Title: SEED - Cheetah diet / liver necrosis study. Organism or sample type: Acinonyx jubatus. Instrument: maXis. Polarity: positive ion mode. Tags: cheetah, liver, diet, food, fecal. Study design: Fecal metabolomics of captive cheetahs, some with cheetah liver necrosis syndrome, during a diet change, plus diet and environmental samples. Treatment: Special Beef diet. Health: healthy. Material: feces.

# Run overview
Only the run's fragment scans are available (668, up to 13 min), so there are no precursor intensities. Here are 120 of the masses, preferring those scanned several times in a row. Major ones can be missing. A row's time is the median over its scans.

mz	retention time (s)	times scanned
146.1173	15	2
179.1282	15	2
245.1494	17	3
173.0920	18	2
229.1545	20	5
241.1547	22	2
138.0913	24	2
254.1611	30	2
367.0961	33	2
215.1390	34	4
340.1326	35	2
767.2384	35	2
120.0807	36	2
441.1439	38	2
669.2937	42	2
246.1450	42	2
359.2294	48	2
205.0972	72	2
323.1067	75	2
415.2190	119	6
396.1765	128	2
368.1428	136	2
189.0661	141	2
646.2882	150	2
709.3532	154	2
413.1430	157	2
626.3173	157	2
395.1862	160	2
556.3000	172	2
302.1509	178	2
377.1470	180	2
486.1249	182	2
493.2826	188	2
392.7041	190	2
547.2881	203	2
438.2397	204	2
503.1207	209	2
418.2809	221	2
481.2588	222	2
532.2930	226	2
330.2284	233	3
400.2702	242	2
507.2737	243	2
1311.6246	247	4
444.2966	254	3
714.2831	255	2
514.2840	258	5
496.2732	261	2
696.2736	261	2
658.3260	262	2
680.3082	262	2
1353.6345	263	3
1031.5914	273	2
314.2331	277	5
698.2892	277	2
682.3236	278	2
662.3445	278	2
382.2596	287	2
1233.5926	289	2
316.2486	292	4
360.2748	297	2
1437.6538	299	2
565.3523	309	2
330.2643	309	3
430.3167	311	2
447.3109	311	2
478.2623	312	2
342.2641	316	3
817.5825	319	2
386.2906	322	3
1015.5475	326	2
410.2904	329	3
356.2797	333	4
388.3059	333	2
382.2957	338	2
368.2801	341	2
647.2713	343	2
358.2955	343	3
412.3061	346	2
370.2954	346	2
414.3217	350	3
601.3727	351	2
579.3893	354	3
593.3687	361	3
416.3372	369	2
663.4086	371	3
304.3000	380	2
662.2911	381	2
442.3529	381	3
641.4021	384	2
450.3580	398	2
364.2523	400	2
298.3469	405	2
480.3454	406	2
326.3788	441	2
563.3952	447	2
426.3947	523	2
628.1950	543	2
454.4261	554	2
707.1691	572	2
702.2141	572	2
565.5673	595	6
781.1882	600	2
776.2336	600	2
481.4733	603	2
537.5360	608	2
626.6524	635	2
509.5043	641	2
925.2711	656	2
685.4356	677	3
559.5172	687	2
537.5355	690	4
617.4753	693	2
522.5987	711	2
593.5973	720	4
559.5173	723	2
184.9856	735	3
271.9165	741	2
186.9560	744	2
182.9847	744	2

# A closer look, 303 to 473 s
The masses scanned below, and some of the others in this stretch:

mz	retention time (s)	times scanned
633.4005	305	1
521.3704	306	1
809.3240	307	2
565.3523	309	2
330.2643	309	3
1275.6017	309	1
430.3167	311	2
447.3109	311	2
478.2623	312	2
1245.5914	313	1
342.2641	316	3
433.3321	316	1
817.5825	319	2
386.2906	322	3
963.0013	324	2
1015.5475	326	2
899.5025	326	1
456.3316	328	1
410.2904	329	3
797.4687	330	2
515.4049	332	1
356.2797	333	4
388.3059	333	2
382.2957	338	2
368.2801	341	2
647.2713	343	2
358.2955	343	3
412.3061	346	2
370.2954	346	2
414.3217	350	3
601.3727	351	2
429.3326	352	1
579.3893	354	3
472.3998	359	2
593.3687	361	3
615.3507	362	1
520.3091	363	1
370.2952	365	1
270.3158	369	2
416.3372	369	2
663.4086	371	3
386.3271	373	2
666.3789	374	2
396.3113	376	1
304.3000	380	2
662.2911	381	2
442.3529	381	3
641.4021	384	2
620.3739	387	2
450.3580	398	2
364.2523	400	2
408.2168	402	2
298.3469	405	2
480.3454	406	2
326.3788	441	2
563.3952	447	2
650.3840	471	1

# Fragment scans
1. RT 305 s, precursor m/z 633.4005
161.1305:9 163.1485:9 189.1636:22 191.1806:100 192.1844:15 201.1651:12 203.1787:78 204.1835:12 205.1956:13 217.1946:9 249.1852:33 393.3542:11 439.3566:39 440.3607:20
[M+H]+ of C36H56O9; probably Calenduloside E, CC1(C)CCC2(C(=O)O)CCC3(C)C(=CCC4C5(C)CCC(OC6OC(C(=O)O)C(O)C(O)C6O)C(C)(C)C5CCC43C)C2C1 or a near isomer. (p = 0.79).
Assigned peaks: 163.1485 = C12H19+ | 189.1636 = C14H21+ | 191.1806 = C14H23+ | 203.1787 = C15H23+ | 205.1956 = C15H25+ | 217.1946 = C16H25+ | 249.1852 = C16H25O2+ | 439.3566 = C30H47O2+

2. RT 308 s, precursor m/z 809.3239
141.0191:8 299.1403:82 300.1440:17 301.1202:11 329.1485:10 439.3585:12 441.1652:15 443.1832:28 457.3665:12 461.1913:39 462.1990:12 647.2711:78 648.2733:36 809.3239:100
Tentative composition C40H49N4O14+. (p = 0.58).
Assigned peaks: 141.0191 = C6H5O4+ | 299.1403 = C17H19N2O3+ | 301.1202 = C19H15N3O+• | 329.1485 = C18H21N2O4+ | 443.1832 = C23H27N2O7+ | 461.1913 = C23H29N2O8+ | 462.1990 = C20H32NO11+ | 809.3239 = precursor

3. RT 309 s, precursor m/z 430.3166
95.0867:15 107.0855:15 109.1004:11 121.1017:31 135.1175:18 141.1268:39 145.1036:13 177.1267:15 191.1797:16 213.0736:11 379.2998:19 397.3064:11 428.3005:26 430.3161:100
Composition C23H44NO6+; not identified further. A better scan would help confirm this. (p = 0.93).
Assigned peaks: 107.0855 = C8H11+ | 109.1004 = C8H13+ | 121.1017 = C9H13+ | 135.1175 = C10H15+ | 141.1268 = C9H17O+ | 177.1267 = C12H17O+ | 191.1797 = C14H23+ | 430.3161 = precursor

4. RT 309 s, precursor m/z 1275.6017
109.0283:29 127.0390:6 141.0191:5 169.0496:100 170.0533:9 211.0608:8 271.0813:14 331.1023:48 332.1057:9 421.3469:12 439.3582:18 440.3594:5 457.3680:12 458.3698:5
[M+H]+ of C61H94O28; probably Soyasaponin Af, CC(=O)OCC1OC(OC2C(O)COC(OC3C(O)C(C)(C)CC4C5=CCC6C7(C)CCC(OC8OC(C(=O)O)C(O)C(O)C8OC8OC(CO)C(O)C(O)C8O)C(C)(CO)C7CCC6(C)C5(C)CCC43C)C2O)C(OC(C)=O)C(OC(C)=O)C1OC(C)=O or a near isomer. (p = 0.78). Likely class: Organooxygen compounds.
Assigned peaks: 109.0283 = C6H5O2+ | 127.0390 = C6H7O3+ | 141.0191 = C6H5O4+ | 169.0496 = C8H9O4+ | 211.0608 = C10H11O5+ | 271.0813 = C12H15O7+ | 331.1023 = C14H19O9+ | 421.3469 = C30H45O+ | 439.3582 = C30H47O2+ | 457.3680 = C30H49O3+

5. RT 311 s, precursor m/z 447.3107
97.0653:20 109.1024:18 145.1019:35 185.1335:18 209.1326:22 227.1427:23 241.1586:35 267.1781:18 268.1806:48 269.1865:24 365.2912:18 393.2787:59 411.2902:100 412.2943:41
Tentatively 7alpha,12alpha-dihydroxy-3-oxocholest-4-en-27-oic acid, CC(CCCC(C)C1CCC2C3C(O)CC4=CC(=O)CCC4(C)C3CC(O)C12C)C(=O)O (C27H42O5, [M+H]+). (p = 0.68).
Assigned peaks: 97.0653 = C6H9O+ | 145.1019 = C11H13+ | 185.1335 = C14H17+ | 209.1326 = C16H17+ | 227.1427 = C16H19O+ | 241.1586 = C17H21O+ | 393.2787 = C27H37O2+ loss of 3 H2O | 411.2902 = C27H39O3+ loss of 2 H2O
Structure candidates for C27H42O5 [M+H]+, most likely first: 7alpha,12alpha-dihydroxy-3-oxocholest-4-en-27-oic acid, CC(CCCC(C)C1CCC2C3C(O)CC4=CC(=O)CCC4(C)C3CC(O)C12C)C(=O)O 68% | CC(CCC(=O)C(C)(C)O)C1CCC2C3C(O)CC4=CC(=O)CCC4(C)C3CC(O)C12C 5% | something else 27%

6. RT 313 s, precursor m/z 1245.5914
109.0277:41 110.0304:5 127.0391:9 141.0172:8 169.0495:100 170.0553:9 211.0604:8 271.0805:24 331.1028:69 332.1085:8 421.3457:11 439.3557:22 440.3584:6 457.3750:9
Tentatively Soyasaponin Ah, CC(=O)OCC1OC(OC2C(O)COC(OC3C(O)C(C)(C)CC4C5=CCC6C7(C)CCC(OC8OC(C(=O)O)C(O)C(O)C8OC8OCC(O)C(O)C8O)C(C)(CO)C7CCC6(C)C5(C)CCC43C)C2O)C(OC(C)=O)C(OC(C)=O)C1OC(C)=O or a related isomer (C60H92O27, [M+H]+). (p = 0.69). Likely class: Prenol lipids.
Assigned peaks: 109.0277 = C6H5O2+ | 127.0391 = C6H7O3+ | 169.0495 = C8H9O4+ | 211.0604 = C10H11O5+ | 271.0805 = C12H15O7+ | 331.1028 = C14H19O9+ | 421.3457 = C30H45O+ | 439.3557 = C30H47O2+

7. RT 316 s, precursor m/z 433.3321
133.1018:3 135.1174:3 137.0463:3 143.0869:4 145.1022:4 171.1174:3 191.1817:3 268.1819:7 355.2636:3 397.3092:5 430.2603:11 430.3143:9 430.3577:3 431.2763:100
Tentative composition C27H45O4+. A better scan would help confirm this. Much of the strong signal is not assigned to this ion.

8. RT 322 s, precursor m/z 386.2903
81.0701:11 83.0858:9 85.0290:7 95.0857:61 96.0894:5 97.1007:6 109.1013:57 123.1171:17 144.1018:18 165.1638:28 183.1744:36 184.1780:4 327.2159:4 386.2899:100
C21H40NO5+; most likely C21H39NO5 as [M+H]+. No structure assigned. (p = 0.85).
Assigned peaks: 81.0701 = C6H9+ | 83.0858 = C6H11+ | 85.0290 = C4H5O2+ | 95.0857 = C7H11+ | 97.1007 = C7H13+ | 109.1013 = C8H13+ | 123.1171 = C9H15+ | 144.1018 = C7H14NO2+ | 165.1638 = C12H21+ | 183.1744 = C12H23O+ | 327.2159 = C18H31O5+ loss of C3H9N | 386.2899 = precursor

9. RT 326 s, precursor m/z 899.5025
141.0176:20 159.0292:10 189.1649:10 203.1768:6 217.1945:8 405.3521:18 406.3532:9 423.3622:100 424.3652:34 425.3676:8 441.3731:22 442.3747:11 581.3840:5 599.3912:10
Tentatively CC1(C)CC(O)C2(C)CCC3(C)C(=CCC4C5(C)CCC(OC6OC(C(=O)O)C(O)C(O)C6OC6OCC(O)C(O)C6OC6OCC(O)C(O)C6O)C(C)(CO)C5CCC43C)C2C1 or a related isomer (C46H74O17, [M+H]+). (p = 0.50).
Assigned peaks: 141.0176 = C6H5O4+ | 159.0292 = C6H7O5+ | 189.1649 = C14H21+ | 217.1945 = C16H25+ | 405.3521 = C30H45+ | 423.3622 = C30H47O+ | 441.3731 = C30H49O2+ | 581.3840 = C36H53O6+
Structure candidates for C46H74O17 [M+H]+, most likely first: CC1(C)CC(O)C2(C)CCC3(C)C(=CCC4C5(C)CCC(OC6OC(C(=O)O)C(O)C(O)C6OC6OCC(O)C(O)C6OC6OCC(O)C(O)C6O)C(C)(CO)C5CCC43C)C2C1 25% | something else 75%

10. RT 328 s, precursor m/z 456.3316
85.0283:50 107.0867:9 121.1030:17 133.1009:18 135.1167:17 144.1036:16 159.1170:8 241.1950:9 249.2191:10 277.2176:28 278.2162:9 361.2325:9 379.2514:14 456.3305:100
Tentative composition C25H46NO6+. A better scan would help confirm this. (p = 0.77).
Assigned peaks: 85.0283 = C4H5O2+ | 133.1009 = C10H13+ | 135.1167 = C10H15+ | 159.1170 = C12H15+ | 241.1950 = C18H25+ | 277.2176 = C18H29O2+ | 456.3305 = precursor

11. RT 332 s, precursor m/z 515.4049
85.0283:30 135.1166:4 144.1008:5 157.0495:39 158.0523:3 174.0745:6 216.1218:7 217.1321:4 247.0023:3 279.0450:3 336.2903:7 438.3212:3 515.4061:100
By mass alone: 135.1166 C10H15+, 85.0283 C4H5O2+.

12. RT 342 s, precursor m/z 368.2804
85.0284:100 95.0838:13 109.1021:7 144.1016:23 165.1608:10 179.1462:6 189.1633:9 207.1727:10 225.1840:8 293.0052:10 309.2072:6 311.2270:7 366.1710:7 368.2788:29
Level 3: CAR 14:2 | C21H37NO4 | [M+H]+.
Assigned peaks: 85.0284 = C4H5O2+ | 109.1021 = C8H13+ | 144.1016 = C7H14NO2+ | 189.1633 = C14H21+ | 309.2072 = C18H29O4+ loss of C3H9N | 368.2788 = precursor

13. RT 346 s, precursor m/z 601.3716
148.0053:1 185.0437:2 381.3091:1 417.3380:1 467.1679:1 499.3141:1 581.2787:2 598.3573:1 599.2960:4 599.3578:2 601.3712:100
Composition C33H54NaO8+; not identified further. Another ion of the same compound would help confirm this.

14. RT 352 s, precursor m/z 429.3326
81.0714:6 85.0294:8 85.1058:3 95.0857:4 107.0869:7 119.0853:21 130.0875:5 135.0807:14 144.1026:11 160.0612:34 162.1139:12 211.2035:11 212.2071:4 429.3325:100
By mass alone: 144.1026 C7H14NO2+, 135.0807 C9H11O+, 119.0853 C9H11+, 95.0857 C7H11+.

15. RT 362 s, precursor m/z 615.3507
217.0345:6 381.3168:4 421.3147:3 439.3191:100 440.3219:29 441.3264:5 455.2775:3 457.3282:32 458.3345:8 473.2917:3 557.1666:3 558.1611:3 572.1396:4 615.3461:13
C33H52NaO9+; most likely C33H52O9 as [M+Na]+. No structure assigned. (p = 0.84). Likely class: Steroids and steroid derivatives.
Assigned peaks: 217.0345 = C8H9O7+ | 439.3191 = C27H44NaO3+ | 457.3282 = C27H46NaO4+ | 615.3461 = precursor
Structure candidates for C33H52O9 [M+Na]+, most likely first: C=C1CCC(O)CC1=CC=C1CCCC2(C)C1CCC2C(C)CCC(OC1OC(C(=O)O)C(O)C(O)C1O)C(C)(C)O 18% | something else 82%

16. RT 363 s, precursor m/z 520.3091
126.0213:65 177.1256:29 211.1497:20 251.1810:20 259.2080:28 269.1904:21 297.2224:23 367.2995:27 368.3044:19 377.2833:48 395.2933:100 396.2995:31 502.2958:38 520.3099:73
Not annotated.

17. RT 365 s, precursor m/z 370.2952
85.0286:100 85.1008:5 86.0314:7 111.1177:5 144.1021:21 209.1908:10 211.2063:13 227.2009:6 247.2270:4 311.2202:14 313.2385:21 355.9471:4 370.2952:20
CAR 14:1, C21H39NO4, [M+H]+; acylcarnitine by its class-specific fragments.
Assigned peaks: 85.0286 = C4H5O2+ | 85.1008 = C6H13+ | 111.1177 = C8H15+ | 144.1021 = C7H14NO2+ | 209.1908 = C14H25O+ | 211.2063 = C14H27O+ | 227.2009 = C14H27O2+ | 313.2385 = C18H33O4+ loss of C3H7N | 370.2952 = precursor

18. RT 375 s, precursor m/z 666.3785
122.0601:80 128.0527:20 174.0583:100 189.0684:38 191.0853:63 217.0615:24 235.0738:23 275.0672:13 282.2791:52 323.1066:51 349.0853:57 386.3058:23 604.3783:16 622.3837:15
Tentative composition C34H56N3O8S+. (p = 0.65).
Assigned peaks: 122.0601 = C7H8NO+ | 128.0527 = C6H10NS+ | 174.0583 = C7H12NO2S+ | 217.0615 = C11H9N2O3+ | 235.0738 = C14H9N3O+• | 275.0672 = C13H11N2O5+ | 282.2791 = C18H36NO+ | 386.3058 = C25H40NO2+ | 604.3783 = C33H54N3O5S+ loss of CH2O3

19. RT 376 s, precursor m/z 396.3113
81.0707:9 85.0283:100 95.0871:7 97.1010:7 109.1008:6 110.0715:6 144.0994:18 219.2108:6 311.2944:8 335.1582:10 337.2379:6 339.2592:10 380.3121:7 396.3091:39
Composition C23H42NO4+; not identified further. (p = 1.00). Likely class: Fatty Acyls.
Assigned peaks: 81.0707 = C6H9+ | 85.0283 = C4H5O2+ | 97.1010 = C7H13+ | 109.1008 = C8H13+ | 219.2108 = C16H27+ | 311.2944 = C20H39O2+ loss of C3H3NO2 | 337.2379 = C20H33O4+ loss of C3H9N | 396.3091 = precursor

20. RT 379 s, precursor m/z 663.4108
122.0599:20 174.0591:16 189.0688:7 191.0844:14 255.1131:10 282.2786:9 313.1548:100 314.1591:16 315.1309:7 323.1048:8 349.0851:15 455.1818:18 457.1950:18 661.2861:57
Tentative composition C35H60NaO10+. A better scan would help confirm this.

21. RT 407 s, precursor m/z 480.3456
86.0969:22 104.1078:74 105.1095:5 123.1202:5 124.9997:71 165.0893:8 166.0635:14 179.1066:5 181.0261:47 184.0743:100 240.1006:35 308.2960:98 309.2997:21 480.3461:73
C24H51NO6P+; most likely C24H50NO6P as [M+H]+. No structure assigned. (p = 0.90).
Assigned peaks: 86.0969 = C5H12N+ | 104.1078 = C5H14NO+ | 124.9997 = C2H6O4P+ | 166.0635 = C5H13NO3P+ | 179.1066 = C11H15O2+ | 181.0261 = C5H10O5P+ | 184.0743 = C5H15NO4P+ | 240.1006 = C8H19NO5P+ | 308.2960 = C20H38NO+ | 480.3461 = precursor

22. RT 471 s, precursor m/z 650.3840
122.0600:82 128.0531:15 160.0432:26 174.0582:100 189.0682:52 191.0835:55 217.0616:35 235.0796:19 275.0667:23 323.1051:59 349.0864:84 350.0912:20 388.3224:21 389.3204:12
Tentative composition C34H56N3O7S+. (p = 0.58).
Assigned peaks: 122.0600 = C7H8NO+ | 128.0531 = C6H10NS+ | 160.0432 = C6H10NO2S+ | 174.0582 = C7H12NO2S+ | 217.0616 = C11H9N2O3+ | 235.0796 = C13H15O2S+ | 275.0667 = C13H11N2O5+ | 323.1051 = C15H19N2O4S+ | 388.3224 = C25H42NO2+

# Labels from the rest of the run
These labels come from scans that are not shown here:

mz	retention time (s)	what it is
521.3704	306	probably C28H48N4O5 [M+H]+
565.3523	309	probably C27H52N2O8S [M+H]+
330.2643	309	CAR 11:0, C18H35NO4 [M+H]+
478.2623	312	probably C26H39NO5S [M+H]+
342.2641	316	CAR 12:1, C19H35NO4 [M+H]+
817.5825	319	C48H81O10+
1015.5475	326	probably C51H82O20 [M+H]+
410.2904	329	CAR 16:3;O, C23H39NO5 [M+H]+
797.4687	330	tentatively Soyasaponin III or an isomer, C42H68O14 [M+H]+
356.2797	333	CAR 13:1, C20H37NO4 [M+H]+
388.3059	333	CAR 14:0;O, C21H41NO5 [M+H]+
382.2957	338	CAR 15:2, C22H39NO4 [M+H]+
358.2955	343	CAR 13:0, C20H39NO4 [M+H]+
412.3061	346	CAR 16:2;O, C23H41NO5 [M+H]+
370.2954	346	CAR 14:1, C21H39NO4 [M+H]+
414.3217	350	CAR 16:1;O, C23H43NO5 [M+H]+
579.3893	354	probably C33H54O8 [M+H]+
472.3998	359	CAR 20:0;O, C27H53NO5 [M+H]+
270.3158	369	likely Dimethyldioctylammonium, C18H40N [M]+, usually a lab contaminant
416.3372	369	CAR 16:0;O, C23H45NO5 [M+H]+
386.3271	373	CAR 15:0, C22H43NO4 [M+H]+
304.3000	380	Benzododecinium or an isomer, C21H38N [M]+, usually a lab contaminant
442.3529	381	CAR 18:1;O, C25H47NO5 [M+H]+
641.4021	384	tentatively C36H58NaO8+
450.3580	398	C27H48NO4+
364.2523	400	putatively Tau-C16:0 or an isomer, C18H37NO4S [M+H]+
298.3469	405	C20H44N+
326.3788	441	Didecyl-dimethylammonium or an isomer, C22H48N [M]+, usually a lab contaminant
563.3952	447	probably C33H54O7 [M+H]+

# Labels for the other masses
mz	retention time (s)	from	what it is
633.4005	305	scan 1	likely Calenduloside E or an isomer, C36H56O9 [M+H]+
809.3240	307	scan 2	tentatively C40H49N4O14+
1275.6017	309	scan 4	likely Soyasaponin Af or an isomer, C61H94O28 [M+H]+
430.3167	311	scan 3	probably C23H44NO6+
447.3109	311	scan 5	tentatively 7alpha,12alpha-dihydroxy-3-oxocholest-4-en-27-oic acid, C27H42O5 [M+H]+
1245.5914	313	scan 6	tentatively Soyasaponin Ah or an isomer, C60H92O27 [M+H]+
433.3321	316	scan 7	tentatively C27H45O4+ (the spectrum may be mixed)
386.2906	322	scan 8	probably C21H39NO5 [M+H]+
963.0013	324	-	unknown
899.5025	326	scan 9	tentatively CC1(C)CC(O)C2(C)CCC3(C)C(=CCC4C5(C)CCC(OC6OC(C(=O)O)C(O)C(O)C6OC6OCC(O)C(O)C6OC6OCC(O)C(O)C6O)C(C)(CO)C5CCC43C)C2C1 or an isomer, C46H74O17 [M+H]+
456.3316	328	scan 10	tentatively C25H46NO6+
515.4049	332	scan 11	unknown
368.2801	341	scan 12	CAR 14:2, C21H37NO4 [M+H]+
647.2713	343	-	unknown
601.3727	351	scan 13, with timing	probably [M+Na]+ of the molecule that gives 579.3893 (C33H54O8)
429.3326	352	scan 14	unknown
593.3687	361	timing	probably [M+H]+ of the molecule that gives 615.3507 (C33H52O9)
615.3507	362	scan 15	probably C33H52O9 [M+Na]+
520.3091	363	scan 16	unknown
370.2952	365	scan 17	CAR 14:1, C21H39NO4 [M+H]+
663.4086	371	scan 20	tentatively C35H60NaO10+
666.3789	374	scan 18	tentatively C34H56N3O8S+
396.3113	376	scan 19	C23H42NO4+
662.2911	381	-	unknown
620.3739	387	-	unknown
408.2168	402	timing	probably [M+2Na-H]+ of the molecule that gives 364.2523 (putatively Tau-C16:0 or an isomer)
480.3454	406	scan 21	probably C24H50NO6P [M+H]+
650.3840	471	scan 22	tentatively C34H56N3O7S+

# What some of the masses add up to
- At 354 s, 2 masses probably come from one molecule, C33H54O8: 579.3893 [M+H]+ and 601.3727 [M+Na]+.
- At 362 s, 2 masses probably come from one molecule, C33H52O9: 615.3507 [M+Na]+ and 593.3687 [M+H]+.
- At 400 s, 2 masses probably come from one molecule, putatively Tau-C16:0 or an isomer (C18H37NO4S): 364.2523 [M+H]+ and 408.2168 [M+2Na-H]+.